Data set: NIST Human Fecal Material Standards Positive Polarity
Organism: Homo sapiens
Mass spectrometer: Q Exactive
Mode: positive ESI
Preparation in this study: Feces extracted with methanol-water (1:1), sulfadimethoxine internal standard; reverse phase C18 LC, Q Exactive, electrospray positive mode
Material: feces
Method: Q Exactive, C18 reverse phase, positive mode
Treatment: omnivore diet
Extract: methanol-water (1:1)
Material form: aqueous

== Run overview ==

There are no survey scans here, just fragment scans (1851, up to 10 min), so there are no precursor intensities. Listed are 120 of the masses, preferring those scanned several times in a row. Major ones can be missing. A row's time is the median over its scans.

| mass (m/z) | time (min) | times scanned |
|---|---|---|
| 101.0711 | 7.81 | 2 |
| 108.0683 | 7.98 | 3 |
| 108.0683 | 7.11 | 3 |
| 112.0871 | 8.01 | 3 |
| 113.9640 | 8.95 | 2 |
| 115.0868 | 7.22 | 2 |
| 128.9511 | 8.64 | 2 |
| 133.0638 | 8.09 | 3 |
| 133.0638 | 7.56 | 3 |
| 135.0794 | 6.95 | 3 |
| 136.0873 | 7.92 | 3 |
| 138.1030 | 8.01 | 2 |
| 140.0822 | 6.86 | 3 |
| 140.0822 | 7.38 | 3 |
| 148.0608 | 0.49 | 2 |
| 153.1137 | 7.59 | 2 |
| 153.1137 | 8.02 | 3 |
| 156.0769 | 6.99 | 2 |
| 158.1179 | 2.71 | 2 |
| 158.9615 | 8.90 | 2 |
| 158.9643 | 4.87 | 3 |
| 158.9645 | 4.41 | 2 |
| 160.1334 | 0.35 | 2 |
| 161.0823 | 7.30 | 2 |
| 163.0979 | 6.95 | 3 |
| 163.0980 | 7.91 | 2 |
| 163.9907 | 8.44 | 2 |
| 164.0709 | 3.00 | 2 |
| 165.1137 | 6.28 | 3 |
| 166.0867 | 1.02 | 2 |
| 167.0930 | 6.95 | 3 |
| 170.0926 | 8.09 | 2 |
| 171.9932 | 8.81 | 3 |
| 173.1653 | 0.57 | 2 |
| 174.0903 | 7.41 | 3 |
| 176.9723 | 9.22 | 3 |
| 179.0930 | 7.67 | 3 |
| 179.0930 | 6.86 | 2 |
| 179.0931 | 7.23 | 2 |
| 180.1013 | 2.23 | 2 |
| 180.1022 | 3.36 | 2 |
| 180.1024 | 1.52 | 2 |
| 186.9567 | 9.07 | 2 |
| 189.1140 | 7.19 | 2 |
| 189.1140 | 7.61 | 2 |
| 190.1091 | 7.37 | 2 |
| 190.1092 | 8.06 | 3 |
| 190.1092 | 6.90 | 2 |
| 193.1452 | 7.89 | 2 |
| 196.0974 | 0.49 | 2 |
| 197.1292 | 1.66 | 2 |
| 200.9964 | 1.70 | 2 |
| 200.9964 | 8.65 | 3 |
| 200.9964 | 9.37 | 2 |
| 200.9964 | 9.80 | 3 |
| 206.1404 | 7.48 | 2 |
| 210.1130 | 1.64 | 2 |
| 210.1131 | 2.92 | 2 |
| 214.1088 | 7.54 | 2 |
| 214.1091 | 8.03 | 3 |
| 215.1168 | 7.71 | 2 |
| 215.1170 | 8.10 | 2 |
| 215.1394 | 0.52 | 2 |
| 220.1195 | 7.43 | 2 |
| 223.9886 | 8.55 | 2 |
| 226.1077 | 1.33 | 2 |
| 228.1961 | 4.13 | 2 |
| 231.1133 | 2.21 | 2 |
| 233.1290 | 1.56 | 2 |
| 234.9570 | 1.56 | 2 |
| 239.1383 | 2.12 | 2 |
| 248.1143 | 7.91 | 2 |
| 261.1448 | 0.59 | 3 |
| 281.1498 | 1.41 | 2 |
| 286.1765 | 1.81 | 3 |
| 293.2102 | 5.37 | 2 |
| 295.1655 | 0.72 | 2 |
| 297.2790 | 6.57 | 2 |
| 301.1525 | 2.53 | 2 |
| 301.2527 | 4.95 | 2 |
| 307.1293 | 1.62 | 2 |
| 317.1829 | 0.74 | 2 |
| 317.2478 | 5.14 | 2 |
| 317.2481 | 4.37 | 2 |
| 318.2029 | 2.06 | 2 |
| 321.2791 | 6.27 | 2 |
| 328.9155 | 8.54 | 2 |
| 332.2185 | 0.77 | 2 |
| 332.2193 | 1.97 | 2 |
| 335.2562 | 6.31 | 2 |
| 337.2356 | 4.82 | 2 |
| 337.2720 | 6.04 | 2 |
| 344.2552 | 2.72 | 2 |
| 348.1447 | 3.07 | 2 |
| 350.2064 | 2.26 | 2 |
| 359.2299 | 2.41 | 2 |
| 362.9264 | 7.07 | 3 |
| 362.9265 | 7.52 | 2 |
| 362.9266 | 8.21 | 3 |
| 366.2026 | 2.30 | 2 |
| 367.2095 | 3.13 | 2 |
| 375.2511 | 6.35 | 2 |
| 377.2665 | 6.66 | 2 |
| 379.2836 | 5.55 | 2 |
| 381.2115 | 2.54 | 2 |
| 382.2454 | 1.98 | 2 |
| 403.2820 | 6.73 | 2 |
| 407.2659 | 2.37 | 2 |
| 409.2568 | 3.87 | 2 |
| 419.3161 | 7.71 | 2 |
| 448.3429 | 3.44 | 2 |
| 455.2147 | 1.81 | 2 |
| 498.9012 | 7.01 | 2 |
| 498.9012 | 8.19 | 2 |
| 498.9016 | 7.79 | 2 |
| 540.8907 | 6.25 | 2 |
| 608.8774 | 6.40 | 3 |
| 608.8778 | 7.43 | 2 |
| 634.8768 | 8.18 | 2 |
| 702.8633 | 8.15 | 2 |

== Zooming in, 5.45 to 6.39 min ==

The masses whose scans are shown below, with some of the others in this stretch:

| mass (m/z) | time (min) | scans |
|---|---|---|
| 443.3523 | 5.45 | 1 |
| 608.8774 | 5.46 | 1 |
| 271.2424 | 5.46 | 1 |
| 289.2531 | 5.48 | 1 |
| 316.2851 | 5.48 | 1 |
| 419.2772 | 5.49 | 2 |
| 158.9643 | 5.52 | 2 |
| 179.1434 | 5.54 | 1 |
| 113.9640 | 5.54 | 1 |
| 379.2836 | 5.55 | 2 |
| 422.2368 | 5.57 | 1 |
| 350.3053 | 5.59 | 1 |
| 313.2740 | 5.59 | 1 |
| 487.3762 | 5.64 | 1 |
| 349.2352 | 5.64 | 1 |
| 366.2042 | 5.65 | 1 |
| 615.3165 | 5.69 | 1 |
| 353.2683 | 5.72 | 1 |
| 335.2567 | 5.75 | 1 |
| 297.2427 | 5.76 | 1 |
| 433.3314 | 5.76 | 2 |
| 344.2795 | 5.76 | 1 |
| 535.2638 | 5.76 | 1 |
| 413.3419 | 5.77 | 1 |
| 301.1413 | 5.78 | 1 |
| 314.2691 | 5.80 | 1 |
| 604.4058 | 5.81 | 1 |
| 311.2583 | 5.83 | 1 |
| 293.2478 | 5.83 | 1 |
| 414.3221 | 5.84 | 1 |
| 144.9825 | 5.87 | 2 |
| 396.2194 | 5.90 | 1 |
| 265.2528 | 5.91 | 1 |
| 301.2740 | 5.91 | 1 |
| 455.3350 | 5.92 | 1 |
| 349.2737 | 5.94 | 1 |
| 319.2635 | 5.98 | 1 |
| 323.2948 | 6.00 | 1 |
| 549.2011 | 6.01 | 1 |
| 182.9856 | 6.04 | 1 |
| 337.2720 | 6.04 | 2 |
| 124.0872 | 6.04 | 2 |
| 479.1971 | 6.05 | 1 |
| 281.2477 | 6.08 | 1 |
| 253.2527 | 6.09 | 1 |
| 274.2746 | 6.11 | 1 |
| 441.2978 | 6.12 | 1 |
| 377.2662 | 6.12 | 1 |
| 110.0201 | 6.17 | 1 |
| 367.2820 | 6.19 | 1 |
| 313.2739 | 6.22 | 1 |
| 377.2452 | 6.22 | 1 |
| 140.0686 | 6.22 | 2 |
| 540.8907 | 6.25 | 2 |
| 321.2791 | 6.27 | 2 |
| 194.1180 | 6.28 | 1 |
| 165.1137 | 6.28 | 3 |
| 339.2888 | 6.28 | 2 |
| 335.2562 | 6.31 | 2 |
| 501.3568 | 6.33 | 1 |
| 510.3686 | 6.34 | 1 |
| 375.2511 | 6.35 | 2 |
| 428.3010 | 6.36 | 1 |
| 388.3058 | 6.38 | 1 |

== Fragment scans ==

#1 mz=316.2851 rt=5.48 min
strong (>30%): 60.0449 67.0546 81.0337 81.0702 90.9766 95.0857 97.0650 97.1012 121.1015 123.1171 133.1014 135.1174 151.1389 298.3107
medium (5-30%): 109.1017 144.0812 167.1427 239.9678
Likely formula C18H37NO3 ([M+H]+, ion C18H38NO3+).
Assigned peaks: 60.0449: C2H6NO+; 67.0546: C5H7+; 81.0337: C5H5O+; 81.0702: C6H9+; 95.0857: C7H11+; 97.0650: C6H9O+; 97.1012: C7H13+; 109.1017: C8H13+; 121.1015: C9H13+; 123.1171: C9H15+; 133.1014: C10H13+; 135.1174: C10H15+; 167.1427: C11H19O+
Ranked candidates: 12-Oxooctadecanoic acid, CCCCCCC(=O)CCCCCCCCCCC(=O)O as [M+NH4]+ (0.05); O=C(CCCCCCCCCCCCCCCO)NCCO as [M+H]+ (in silico) (0.05); CCCCCCC(O)CCCCCCCCC(=O)NCCO as [M+H]+ (in silico) (0.03); not listed (0.87)

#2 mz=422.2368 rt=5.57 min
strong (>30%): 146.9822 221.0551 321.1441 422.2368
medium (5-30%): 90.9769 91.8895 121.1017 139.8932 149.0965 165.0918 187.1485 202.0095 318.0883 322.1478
Likely formula C18H39O7P ([M+Na]+, ion C18H39NaO7P+). Likely class: Organic phosphoric acids and derivatives. What was isolated is the M+1 isotope of that ion.

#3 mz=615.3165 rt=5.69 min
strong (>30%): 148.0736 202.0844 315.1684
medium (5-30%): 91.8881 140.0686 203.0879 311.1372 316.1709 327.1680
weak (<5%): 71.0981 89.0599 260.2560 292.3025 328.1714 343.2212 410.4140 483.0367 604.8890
Likely formula C33H44N4O6 ([M+Na]+, ion C33H44N4NaO6+). Likely class: Tetrapyrroles and derivatives.
Assigned peaks: 140.0686: C5H11NNaO2+; 148.0736: C7H11NNaO+; 202.0844: C10H13NNaO2+; 311.1372: C16H20N2NaO3+; 343.2212: C15H32N2NaO5+
Ranked candidates for C33H44N4O6 [M+Na]+: C=CC1=C(C)C(Cc2[nH]c(CC3=C(CCC(=O)O)C(C)C(=CC4NC(=O)C(C)C4CC)N3)c(CCC(=O)O)c2C)NC1=O (0.14); not listed (0.86)

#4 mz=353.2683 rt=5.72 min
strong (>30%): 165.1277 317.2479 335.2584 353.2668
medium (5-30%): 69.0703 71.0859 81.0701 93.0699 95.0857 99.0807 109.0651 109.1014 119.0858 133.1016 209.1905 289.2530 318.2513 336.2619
Likely formula C21H36O4 ([M+H]+, ion C21H37O4+).
Assigned peaks: 69.0703: C5H9+; 71.0859: C5H11+; 81.0701: C6H9+; 93.0699: C7H9+; 95.0857: C7H11+; 99.0807: C6H11O+; 109.0651: C7H9O+; 109.1014: C8H13+; 119.0858: C9H11+; 133.1016: C10H13+; 165.1277: C11H17O+; 209.1905: C14H25O+; 289.2530: C20H33O+ (CH2O2 + H2O lost); 317.2479: C21H33O2+ (2 H2O lost); 335.2584: C21H35O3+ (H2O lost); 353.2668: precursor

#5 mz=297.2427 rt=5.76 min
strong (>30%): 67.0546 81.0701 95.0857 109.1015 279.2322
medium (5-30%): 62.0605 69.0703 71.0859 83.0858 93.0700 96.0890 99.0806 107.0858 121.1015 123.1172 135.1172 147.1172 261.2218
The ion is C18H33O3+.
Assigned peaks: 67.0546: C5H7+; 69.0703: C5H9+; 71.0859: C5H11+; 81.0701: C6H9+; 83.0858: C6H11+; 93.0700: C7H9+; 95.0857: C7H11+; 99.0806: C6H11O+; 107.0858: C8H11+; 109.1015: C8H13+; 121.1015: C9H13+; 123.1172: C9H15+; 135.1172: C10H15+; 147.1172: C11H15+; 261.2218: C18H29O+ (2 H2O lost); 279.2322: C18H31O2+ (H2O lost)

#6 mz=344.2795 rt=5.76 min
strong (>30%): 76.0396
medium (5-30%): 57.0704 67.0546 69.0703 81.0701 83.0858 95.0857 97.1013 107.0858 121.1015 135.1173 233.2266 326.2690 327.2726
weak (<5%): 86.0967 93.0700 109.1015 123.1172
The ion is C19H38NO4+. Likely class: Carboxylic acids and derivatives.
Assigned peaks: 57.0704: C4H9+; 67.0546: C5H7+; 69.0703: C5H9+; 76.0396: C2H6NO2+; 81.0701: C6H9+; 83.0858: C6H11+; 86.0967: C5H12N+; 93.0700: C7H9+; 95.0857: C7H11+; 97.1013: C7H13+; 107.0858: C8H11+; 109.1015: C8H13+; 121.1015: C9H13+; 123.1172: C9H15+; 135.1173: C10H15+; 233.2266: C17H29+; 326.2690: C19H36NO3+ (H2O lost)

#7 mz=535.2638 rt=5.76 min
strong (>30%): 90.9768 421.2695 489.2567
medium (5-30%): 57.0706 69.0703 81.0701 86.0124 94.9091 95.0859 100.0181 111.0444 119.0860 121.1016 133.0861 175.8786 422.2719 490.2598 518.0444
By mass alone: 133.0861 C6H13O3+, 121.1016 C9H13+, 119.0860 C9H11+, 111.0444 C6H7O2+, 95.0859 C7H11+, 81.0701 C6H9+, 69.0703 C5H9+, 57.0706 C4H9+.

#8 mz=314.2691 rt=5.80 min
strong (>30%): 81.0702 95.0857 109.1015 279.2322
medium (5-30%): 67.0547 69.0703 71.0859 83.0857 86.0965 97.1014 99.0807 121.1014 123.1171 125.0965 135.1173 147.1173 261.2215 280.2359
The ion is C18H36NO3+.
Assigned peaks: 67.0547: C5H7+; 69.0703: C5H9+; 71.0859: C5H11+; 81.0702: C6H9+; 83.0857: C6H11+; 95.0857: C7H11+; 97.1014: C7H13+; 99.0807: C6H11O+; 109.1015: C8H13+; 121.1014: C9H13+; 123.1171: C9H15+; 125.0965: C8H13O+; 135.1173: C10H15+; 147.1173: C11H15+; 261.2215: C18H29O+ (2 H2O + NH3 lost); 279.2322: C18H31O2+ (H2O + NH3 lost)

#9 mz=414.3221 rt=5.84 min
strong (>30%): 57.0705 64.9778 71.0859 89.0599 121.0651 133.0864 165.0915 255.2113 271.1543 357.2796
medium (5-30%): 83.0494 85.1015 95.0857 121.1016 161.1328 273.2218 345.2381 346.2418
The ion is C23H44NO5+.
Assigned peaks: 57.0705: C4H9+; 71.0859: C5H11+; 83.0494: C5H7O+; 85.1015: C6H13+; 95.0857: C7H11+; 121.0651: C8H9O+; 121.1016: C9H13+; 161.1328: C12H17+; 165.0915: C10H13O2+; 271.1543: C14H23O5+
Ranked candidates for C23H40O5 [M+NH4]+: nonoxynol 4, CCCCCCCCCc1ccc(OCCOCCOCCOCCO)cc1 (0.14); not listed (0.86)

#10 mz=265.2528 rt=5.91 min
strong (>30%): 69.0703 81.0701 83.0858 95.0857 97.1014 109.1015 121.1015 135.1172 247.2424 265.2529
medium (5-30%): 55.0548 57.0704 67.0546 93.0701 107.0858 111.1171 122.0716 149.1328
The ion is C18H33O+. Likely class: Fatty Acyls.
Assigned peaks: 55.0548: C4H7+; 57.0704: C4H9+; 67.0546: C5H7+; 69.0703: C5H9+; 81.0701: C6H9+; 83.0858: C6H11+; 93.0701: C7H9+; 95.0857: C7H11+; 97.1014: C7H13+; 107.0858: C8H11+; 109.1015: C8H13+; 111.1171: C8H15+; 121.1015: C9H13+; 135.1172: C10H15+; 149.1328: C11H17+; 247.2424: C18H31+ (H2O lost); 265.2529: precursor

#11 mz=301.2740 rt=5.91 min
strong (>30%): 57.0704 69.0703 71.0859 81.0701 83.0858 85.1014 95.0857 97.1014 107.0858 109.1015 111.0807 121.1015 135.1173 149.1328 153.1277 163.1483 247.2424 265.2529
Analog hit: 16-hydroxypalmitic acid | O=C(O)CCCCCCCCCCCCCCCO | [M+H]+ | delta +28.0313 | +C2H4. Likely C18H36O3, observed as [M+H]+. Reads as C2H4 more (chain two carbons longer, or two methyls).
Assigned peaks: 57.0704: C4H9+; 69.0703: C5H9+; 71.0859: C5H11+; 81.0701: C6H9+; 83.0858: C6H11+; 85.1014: C6H13+; 95.0857: C7H11+; 97.1014: C7H13+; 107.0858: C8H11+; 109.1015: C8H13+; 111.0807: C7H11O+; 121.1015: C9H13+; 135.1173: C10H15+; 149.1328: C11H17+; 153.1277: C10H17O+; 163.1483: C12H19+; 247.2424: C18H31+ (3 H2O lost); 265.2529: C18H33O+ (2 H2O lost)

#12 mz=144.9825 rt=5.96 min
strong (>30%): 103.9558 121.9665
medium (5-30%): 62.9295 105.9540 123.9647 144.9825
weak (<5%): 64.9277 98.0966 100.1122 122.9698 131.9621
Likely inorganic or metal-containing ion.

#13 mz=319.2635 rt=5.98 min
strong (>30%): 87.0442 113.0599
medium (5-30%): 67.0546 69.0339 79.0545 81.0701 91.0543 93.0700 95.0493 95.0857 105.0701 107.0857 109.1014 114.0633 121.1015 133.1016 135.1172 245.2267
The ion is C21H35O2+.
Assigned peaks: 67.0546: C5H7+; 69.0339: C4H5O+; 79.0545: C6H7+; 81.0701: C6H9+; 87.0442: C4H7O2+; 91.0543: C7H7+; 93.0700: C7H9+; 95.0493: C6H7O+; 95.0857: C7H11+; 105.0701: C8H9+; 107.0857: C8H11+; 109.1014: C8H13+; 113.0599: C6H9O2+; 121.1015: C9H13+; 133.1016: C10H13+; 135.1172: C10H15+; 245.2267: C18H29+ (C3H6O2 lost)

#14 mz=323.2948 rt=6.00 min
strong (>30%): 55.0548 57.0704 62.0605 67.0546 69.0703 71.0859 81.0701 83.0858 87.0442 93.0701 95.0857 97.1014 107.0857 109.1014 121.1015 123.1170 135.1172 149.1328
The ion is C21H39O2+.
Assigned peaks: 55.0548: C4H7+; 57.0704: C4H9+; 67.0546: C5H7+; 69.0703: C5H9+; 71.0859: C5H11+; 81.0701: C6H9+; 83.0858: C6H11+; 87.0442: C4H7O2+; 93.0701: C7H9+; 95.0857: C7H11+; 97.1014: C7H13+; 107.0857: C8H11+; 109.1014: C8H13+; 121.1015: C9H13+; 123.1170: C9H15+; 135.1172: C10H15+; 149.1328: C11H17+

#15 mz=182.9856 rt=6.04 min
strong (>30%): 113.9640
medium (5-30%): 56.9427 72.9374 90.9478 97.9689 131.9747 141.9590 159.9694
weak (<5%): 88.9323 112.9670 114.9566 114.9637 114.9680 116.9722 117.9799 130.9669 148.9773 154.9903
Likely inorganic or metal-containing ion.

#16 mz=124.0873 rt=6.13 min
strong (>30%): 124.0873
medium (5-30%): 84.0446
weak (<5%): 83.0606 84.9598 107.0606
Ion formula probably C6H10N3+.

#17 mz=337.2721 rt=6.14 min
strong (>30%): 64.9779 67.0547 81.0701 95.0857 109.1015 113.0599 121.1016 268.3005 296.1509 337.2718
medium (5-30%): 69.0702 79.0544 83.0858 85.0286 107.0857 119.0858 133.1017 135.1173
Ion formula probably C19H38NaO3+. This scan alone may not settle the call.
Assigned peaks: 67.0547: C5H7+; 69.0702: C5H9+; 79.0544: C6H7+; 81.0701: C6H9+; 83.0858: C6H11+; 85.0286: C4H5O2+; 95.0857: C7H11+; 107.0857: C8H11+; 109.1015: C8H13+; 113.0599: C6H9O2+; 119.0858: C9H11+; 121.1016: C9H13+; 133.1017: C10H13+; 135.1173: C10H15+; 337.2718: precursor

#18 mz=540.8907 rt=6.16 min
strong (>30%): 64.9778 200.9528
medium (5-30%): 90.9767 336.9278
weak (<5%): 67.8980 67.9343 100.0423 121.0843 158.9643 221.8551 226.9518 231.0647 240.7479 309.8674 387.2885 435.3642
Likely inorganic or metal-containing ion.

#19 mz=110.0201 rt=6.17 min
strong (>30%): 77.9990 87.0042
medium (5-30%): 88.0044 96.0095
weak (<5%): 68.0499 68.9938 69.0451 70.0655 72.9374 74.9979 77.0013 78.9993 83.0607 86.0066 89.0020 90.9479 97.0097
Likely inorganic or metal-containing ion. This scan alone may not settle the call.

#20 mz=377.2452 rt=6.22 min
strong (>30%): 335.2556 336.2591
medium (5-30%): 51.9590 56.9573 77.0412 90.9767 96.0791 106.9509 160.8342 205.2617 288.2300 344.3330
Ion formula probably C21H38KO3+. Another ion of the same compound would help confirm this.

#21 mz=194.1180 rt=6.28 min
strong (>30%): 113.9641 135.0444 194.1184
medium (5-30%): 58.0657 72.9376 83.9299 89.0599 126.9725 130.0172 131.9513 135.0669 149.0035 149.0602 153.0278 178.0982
Ion formula probably C11H16NO2+.

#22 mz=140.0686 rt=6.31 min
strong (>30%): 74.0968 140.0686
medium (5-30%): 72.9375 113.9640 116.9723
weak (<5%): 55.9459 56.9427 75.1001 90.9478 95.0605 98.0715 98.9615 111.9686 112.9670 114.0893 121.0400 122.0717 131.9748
By mass alone: 98.0715 C4H8N3+.

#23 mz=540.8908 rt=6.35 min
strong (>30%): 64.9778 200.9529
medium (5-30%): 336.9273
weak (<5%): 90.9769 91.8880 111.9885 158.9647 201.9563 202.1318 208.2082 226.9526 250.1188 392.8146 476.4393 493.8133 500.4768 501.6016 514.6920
Likely inorganic or metal-containing ion.

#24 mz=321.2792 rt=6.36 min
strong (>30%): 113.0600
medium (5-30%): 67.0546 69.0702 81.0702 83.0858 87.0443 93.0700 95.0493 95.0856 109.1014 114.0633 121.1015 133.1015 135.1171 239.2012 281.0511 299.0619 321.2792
Likely formula C21H36O2 ([M+H]+, ion C21H37O2+).
Assigned peaks: 67.0546: C5H7+; 69.0702: C5H9+; 81.0702: C6H9+; 83.0858: C6H11+; 87.0443: C4H7O2+; 93.0700: C7H9+; 95.0493: C6H7O+; 95.0856: C7H11+; 109.1014: C8H13+; 113.0600: C6H9O2+; 121.1015: C9H13+; 133.1015: C10H13+; 135.1171: C10H15+; 239.2012: C15H27O2+ (C6H10 lost); 321.2792: precursor

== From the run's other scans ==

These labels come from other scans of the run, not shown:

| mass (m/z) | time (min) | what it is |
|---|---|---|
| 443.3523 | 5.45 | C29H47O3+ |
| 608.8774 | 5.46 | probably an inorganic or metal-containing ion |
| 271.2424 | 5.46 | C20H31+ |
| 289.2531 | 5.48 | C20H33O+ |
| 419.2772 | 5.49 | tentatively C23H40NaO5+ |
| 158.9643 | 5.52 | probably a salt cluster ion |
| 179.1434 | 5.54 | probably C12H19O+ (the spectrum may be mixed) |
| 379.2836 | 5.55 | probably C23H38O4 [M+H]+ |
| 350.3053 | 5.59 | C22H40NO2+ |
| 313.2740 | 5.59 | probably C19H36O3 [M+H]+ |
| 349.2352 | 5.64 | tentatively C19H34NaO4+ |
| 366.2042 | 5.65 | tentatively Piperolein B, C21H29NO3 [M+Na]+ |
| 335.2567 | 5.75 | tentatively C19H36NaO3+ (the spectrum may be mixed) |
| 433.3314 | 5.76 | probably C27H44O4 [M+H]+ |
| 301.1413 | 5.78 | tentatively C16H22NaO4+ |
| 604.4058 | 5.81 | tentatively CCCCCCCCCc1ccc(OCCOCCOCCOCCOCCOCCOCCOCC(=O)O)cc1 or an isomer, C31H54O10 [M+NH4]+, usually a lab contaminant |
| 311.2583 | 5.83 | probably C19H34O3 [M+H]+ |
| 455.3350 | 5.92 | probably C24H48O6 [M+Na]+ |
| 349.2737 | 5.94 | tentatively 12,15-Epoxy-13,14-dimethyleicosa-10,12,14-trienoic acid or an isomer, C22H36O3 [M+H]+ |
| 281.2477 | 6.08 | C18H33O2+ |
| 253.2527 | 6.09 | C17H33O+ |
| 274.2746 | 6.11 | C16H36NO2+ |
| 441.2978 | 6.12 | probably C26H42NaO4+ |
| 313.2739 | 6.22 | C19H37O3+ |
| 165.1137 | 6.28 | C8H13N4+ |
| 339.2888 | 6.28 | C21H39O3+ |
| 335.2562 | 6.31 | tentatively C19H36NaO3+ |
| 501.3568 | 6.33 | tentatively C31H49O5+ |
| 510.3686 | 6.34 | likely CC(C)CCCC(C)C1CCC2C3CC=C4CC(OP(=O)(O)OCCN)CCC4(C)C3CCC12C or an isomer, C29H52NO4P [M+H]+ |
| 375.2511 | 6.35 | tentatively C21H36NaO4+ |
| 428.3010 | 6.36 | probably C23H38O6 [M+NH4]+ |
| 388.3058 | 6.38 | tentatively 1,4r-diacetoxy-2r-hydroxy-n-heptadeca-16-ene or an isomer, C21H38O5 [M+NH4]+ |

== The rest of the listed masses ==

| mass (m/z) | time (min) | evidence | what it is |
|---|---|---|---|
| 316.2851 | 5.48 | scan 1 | probably C18H37NO3 [M+H]+ |
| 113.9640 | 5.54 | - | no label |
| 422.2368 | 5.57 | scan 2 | perhaps an isotope peak of C18H39NaO7P+ |
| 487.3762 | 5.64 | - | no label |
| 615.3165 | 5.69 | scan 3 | probably C33H44N4O6 [M+Na]+ |
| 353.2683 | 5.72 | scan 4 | probably C21H36O4 [M+H]+ |
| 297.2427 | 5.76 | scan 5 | C18H33O3+ |
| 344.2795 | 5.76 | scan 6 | C19H38NO4+ |
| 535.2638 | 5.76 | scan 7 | no label |
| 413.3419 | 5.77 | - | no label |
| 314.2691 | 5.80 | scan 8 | C18H36NO3+ |
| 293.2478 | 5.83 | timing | probably [M+H-H2O]+ of the molecule that gives 311.2583 (C19H34O3) |
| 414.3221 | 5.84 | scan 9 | C23H44NO5+ |
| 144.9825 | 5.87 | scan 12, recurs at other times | probably an inorganic or metal-containing ion (perhaps background, or a peak's tail) |
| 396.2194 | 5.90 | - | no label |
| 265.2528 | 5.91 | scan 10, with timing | probably [M+H-2H2O]+ of the molecule that gives 301.2740 (C18H36O3) |
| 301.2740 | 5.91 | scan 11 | probably C18H36O3 [M+H]+ |
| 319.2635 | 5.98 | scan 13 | C21H35O2+ |
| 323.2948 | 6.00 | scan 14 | C21H39O2+ |
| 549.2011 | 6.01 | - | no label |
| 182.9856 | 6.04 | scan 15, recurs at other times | probably an inorganic or metal-containing ion (perhaps background, or a peak's tail) |
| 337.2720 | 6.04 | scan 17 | tentatively C19H38NaO3+ |
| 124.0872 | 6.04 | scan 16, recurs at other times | tentatively C6H10N3+ (perhaps background, or a peak's tail) |
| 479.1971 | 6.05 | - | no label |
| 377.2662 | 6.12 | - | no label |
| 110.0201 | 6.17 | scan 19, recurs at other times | probably an inorganic or metal-containing ion (perhaps background, or a peak's tail) |
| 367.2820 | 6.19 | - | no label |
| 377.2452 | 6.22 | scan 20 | tentatively C21H38KO3+ |
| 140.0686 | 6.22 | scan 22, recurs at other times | no label (perhaps background, or a peak's tail) |
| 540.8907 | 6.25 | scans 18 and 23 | probably an inorganic or metal-containing ion |
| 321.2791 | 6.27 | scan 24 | probably C21H36O2 [M+H]+ |
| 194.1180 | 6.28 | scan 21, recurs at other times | tentatively C11H16NO2+ (perhaps background, or a peak's tail) |

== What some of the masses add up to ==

- At 5.83 min, 2 masses probably come from one molecule, C19H34O3: 311.2583 [M+H]+ and 293.2478 [M+H-H2O]+.
- At 5.91 min, 2 masses probably come from one molecule, C18H36O3: 301.2740 [M+H]+ and 265.2528 [M+H-2H2O]+.